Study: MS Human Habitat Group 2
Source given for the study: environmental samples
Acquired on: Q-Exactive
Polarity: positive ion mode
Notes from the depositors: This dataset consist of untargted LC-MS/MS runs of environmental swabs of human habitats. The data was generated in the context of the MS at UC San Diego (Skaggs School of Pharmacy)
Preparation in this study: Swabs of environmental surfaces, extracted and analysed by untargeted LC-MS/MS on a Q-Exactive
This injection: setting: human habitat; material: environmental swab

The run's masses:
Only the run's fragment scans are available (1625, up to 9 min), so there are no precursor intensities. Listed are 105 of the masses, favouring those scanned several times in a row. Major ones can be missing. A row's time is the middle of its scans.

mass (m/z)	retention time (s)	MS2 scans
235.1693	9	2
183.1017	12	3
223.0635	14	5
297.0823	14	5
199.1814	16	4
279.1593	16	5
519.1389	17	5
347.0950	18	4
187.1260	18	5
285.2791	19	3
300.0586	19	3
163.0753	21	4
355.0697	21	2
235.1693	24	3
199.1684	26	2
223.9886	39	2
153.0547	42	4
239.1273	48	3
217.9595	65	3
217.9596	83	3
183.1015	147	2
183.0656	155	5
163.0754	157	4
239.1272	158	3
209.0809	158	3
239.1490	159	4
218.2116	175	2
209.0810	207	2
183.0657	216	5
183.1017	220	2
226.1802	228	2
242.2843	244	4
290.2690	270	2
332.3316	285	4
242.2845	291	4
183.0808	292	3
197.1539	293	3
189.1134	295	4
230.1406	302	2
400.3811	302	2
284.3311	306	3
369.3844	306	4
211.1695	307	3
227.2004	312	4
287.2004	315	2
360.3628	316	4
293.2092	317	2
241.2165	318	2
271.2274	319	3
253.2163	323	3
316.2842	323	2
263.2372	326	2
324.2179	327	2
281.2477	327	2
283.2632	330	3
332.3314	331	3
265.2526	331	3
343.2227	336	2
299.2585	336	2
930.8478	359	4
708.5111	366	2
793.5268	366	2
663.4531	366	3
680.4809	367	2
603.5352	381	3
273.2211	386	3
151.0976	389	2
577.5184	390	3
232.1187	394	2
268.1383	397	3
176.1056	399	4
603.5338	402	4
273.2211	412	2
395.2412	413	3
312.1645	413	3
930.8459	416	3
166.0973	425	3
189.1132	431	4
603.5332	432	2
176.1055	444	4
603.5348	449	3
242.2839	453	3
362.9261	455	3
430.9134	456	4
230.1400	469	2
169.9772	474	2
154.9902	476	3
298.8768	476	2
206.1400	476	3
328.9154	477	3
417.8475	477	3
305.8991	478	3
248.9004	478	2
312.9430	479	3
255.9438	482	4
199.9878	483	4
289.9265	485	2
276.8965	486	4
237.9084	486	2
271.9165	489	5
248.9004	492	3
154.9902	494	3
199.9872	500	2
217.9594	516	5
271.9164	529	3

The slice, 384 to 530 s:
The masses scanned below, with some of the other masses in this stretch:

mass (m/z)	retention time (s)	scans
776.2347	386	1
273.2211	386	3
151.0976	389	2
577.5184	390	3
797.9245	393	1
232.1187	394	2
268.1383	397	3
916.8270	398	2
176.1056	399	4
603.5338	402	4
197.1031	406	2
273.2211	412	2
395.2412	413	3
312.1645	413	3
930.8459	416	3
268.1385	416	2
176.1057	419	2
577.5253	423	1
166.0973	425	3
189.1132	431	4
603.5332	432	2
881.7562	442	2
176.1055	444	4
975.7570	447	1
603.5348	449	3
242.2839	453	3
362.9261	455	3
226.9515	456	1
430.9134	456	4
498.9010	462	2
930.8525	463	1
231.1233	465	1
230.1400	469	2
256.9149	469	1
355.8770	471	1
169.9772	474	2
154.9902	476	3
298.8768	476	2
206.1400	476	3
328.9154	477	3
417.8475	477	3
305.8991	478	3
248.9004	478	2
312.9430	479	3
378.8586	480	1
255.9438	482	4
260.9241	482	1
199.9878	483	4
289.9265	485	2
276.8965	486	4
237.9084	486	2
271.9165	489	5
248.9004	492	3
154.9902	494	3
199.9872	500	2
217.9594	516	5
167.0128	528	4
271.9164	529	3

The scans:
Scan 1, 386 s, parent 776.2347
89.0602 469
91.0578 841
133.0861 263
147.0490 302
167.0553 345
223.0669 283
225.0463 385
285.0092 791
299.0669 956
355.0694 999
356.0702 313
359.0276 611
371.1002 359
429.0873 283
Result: Likely siloxane background ion.

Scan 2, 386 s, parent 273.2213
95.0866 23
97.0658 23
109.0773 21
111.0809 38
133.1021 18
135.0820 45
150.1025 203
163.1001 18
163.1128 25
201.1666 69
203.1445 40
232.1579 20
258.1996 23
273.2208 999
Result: Tentative composition C19H29O+.

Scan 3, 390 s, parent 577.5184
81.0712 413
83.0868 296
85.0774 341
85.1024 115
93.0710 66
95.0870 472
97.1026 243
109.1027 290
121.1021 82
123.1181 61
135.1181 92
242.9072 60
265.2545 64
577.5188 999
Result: Fragments with one fitting formula: 135.1181 C10H15+, 123.1181 C9H15+, 121.1021 C9H13+, 93.0710 C7H9+, 85.1024 C6H13+.

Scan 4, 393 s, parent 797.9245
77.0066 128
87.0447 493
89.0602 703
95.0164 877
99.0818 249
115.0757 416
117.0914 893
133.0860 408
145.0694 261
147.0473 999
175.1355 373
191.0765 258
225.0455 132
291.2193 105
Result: Fragments with one fitting formula: 89.0602 C4H9O2+, 87.0447 C4H7O2+. Often a marker: 89.0602 (polyethylene glycol unit); isomers are possible.

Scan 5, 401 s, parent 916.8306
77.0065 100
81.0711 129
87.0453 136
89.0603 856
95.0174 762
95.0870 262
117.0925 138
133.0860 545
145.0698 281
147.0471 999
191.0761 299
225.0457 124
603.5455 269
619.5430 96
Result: Fragments with one fitting formula: 89.0603 C4H9O2+, 81.0711 C6H9+. Often a marker: 89.0603 (polyethylene glycol unit); isomers are possible.

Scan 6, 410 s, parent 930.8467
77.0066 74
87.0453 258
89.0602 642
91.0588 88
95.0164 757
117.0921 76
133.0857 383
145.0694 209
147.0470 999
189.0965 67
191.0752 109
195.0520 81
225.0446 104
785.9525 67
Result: Tentative composition C59H112NO6+. Much of the strong signal is not assigned to this ion.

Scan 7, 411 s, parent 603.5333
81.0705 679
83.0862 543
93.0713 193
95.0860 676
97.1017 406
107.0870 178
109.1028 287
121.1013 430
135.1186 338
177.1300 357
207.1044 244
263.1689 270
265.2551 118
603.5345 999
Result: Ion C39H71O4+, likely [M+H-H2O]+ of C39H72O5; structure open. Likely class: Glycerolipids.
Annotated peaks: 81.0705: C6H9+; 83.0862: C6H11+; 95.0860: C7H11+; 97.1017: C7H13+; 121.1013: C9H13+; 603.5345: precursor

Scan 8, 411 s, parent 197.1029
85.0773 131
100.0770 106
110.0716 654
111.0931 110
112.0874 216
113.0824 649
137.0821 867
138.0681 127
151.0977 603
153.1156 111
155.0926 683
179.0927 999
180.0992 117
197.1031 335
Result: Ion C8H13N4O2+, likely [M+H]+ of C8H12N4O2; structure open.
Annotated peaks: 100.0770: C5H10NO+ (C3H3N3O lost); 110.0716: C5H8N3+ (C3H5NO2 lost); 112.0874: C5H10N3+ (C3H3NO2 lost); 113.0824: C4H9N4+ (C4H4O2 lost); 137.0821: C6H9N4+ (C2H4O2 lost); 151.0977: C7H11N4+ (CH2O2 lost); 155.0926: C6H11N4O+ (C2H2O lost); 179.0927: C8H11N4O+ (H2O lost); 197.1031: precursor

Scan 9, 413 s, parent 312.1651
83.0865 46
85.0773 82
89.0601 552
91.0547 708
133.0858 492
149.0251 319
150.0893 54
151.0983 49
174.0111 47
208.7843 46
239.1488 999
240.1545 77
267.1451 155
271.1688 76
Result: Candidate ion formulas, none certain: C12H26NO8+ 0.65. Top candidate: [M+NH4]+ of C12H22O8. Under C12H26NO8+: assigned product ions: 267.1451 C11H23O7+, 239.1488 C10H23O6+, 133.0858 C6H13O3+, 91.0547 C7H7+, 89.0601 C4H9O2+, 83.0865 C6H11+. Mass differences fit CH3NO to 267.1451.

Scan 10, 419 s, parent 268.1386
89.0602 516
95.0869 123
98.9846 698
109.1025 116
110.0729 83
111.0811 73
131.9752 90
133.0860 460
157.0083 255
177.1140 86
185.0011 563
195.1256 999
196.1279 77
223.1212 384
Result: Tentative composition C10H22NO7+. The call may need more than this one scan. Much of the strong signal is not assigned to this ion.

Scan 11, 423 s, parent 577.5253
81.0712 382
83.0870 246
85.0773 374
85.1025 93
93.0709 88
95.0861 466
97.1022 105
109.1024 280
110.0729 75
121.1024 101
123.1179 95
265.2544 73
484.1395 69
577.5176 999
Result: Fragments with one fitting formula: 123.1179 C9H15+, 121.1024 C9H13+, 109.1024 C8H13+, 97.1022 C7H13+, 95.0861 C7H11+, 93.0709 C7H9+, 85.0773 C4H9N2+.

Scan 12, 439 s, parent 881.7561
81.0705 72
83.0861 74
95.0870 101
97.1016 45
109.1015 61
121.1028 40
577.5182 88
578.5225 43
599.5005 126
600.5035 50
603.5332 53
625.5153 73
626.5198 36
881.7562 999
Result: Ion C55H102NaO6+, likely [M+Na]+ of C55H102O6; structure open.
Annotated peaks: 81.0705: C6H9+; 83.0861: C6H11+; 97.1016: C7H13+; 109.1015: C8H13+; 599.5005: C37H68NaO4+; 625.5153: C39H70NaO4+; 881.7562: precursor

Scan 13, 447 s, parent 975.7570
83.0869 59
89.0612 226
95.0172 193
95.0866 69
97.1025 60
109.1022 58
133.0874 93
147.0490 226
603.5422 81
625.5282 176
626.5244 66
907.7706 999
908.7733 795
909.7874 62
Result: Fragments with one fitting formula: 109.1022 C8H13+, 97.1025 C7H13+, 95.0866 C7H11+.

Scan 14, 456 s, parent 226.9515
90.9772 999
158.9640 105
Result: Likely salt cluster ion.

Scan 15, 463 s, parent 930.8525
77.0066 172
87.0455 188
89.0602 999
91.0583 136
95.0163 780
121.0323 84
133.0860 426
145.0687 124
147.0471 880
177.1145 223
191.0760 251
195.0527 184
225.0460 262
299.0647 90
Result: Tentative composition C59H112NO6+. Much of the strong signal is not assigned to this ion.

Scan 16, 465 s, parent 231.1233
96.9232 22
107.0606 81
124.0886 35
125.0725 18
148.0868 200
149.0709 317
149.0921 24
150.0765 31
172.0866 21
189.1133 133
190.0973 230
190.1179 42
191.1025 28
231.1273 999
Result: Candidate ion formulas, none certain: C12H15N4O+ 0.82. Top candidate: [M+H]+ of C12H14N4O. Under C12H15N4O+: assigned ions: 190.0973 C10H12N3O+, 189.1133 C10H13N4+, 172.0866 C10H10N3+, 149.0709 C8H9N2O+, 148.0868 C8H10N3+, 107.0606 C6H7N2+. Mass differences fit C2H2O to 189.1133.

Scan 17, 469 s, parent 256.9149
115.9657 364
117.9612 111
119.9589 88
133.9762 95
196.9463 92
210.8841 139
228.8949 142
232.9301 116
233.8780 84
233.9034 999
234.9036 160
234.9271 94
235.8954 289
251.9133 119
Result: Likely inorganic or metal-containing ion.

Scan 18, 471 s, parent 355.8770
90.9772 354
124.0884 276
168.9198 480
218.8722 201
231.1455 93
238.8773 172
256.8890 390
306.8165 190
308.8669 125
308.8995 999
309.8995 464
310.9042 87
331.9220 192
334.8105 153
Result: Likely inorganic or metal-containing ion.

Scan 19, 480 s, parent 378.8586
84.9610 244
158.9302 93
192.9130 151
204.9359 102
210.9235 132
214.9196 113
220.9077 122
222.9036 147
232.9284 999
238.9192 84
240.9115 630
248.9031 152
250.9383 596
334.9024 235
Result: Likely inorganic or metal-containing ion.

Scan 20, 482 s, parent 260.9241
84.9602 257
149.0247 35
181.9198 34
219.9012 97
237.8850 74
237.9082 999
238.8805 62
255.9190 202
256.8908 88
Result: Likely inorganic or metal-containing ion.

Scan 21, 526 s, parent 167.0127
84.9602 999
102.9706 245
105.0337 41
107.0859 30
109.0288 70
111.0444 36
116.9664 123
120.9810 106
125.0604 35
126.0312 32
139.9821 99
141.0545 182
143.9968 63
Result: Likely inorganic or metal-containing ion.

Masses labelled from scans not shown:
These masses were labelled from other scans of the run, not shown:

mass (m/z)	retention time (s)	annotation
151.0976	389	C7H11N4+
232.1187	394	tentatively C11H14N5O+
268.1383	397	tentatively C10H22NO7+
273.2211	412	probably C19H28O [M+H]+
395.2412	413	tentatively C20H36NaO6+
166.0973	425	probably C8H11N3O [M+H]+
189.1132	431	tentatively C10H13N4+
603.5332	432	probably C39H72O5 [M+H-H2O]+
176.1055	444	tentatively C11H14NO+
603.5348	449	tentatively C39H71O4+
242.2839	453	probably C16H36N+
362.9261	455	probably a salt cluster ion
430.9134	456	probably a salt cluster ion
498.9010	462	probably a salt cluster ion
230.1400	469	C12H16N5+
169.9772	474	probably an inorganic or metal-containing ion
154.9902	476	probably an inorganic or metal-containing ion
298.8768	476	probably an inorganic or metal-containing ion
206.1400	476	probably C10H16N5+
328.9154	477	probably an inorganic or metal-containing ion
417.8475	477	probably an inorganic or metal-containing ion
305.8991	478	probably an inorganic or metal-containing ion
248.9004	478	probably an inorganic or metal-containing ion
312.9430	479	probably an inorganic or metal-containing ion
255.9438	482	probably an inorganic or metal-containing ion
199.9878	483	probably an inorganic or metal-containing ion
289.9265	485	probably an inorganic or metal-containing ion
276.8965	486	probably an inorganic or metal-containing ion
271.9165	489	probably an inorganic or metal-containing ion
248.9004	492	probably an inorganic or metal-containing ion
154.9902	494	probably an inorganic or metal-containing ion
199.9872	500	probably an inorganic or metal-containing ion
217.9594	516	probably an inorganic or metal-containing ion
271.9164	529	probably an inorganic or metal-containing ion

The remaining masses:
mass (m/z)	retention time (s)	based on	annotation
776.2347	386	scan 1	probably a siloxane background ion
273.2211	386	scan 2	tentatively C19H29O+
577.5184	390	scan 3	no label
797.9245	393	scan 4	no label
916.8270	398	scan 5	no label
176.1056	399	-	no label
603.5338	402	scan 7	probably C39H72O5 [M+H-H2O]+
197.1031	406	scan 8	probably C8H12N4O2 [M+H]+
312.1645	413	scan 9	no label
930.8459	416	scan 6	tentatively C59H112NO6+ (the spectrum may be mixed)
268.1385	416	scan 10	tentatively C10H22NO7+ (the spectrum may be mixed)
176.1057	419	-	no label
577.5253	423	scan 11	no label
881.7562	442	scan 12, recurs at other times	probably C55H102O6 [M+Na]+ (perhaps background, or a peak's tail)
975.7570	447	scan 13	no label
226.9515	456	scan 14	probably a salt cluster ion
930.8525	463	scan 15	tentatively C59H112NO6+ (the spectrum may be mixed)
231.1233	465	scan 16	no label
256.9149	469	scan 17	probably an inorganic or metal-containing ion
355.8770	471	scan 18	probably an inorganic or metal-containing ion
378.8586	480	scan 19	probably an inorganic or metal-containing ion
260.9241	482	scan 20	probably an inorganic or metal-containing ion
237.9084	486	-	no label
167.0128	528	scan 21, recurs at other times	probably an inorganic or metal-containing ion (perhaps background, or a peak's tail)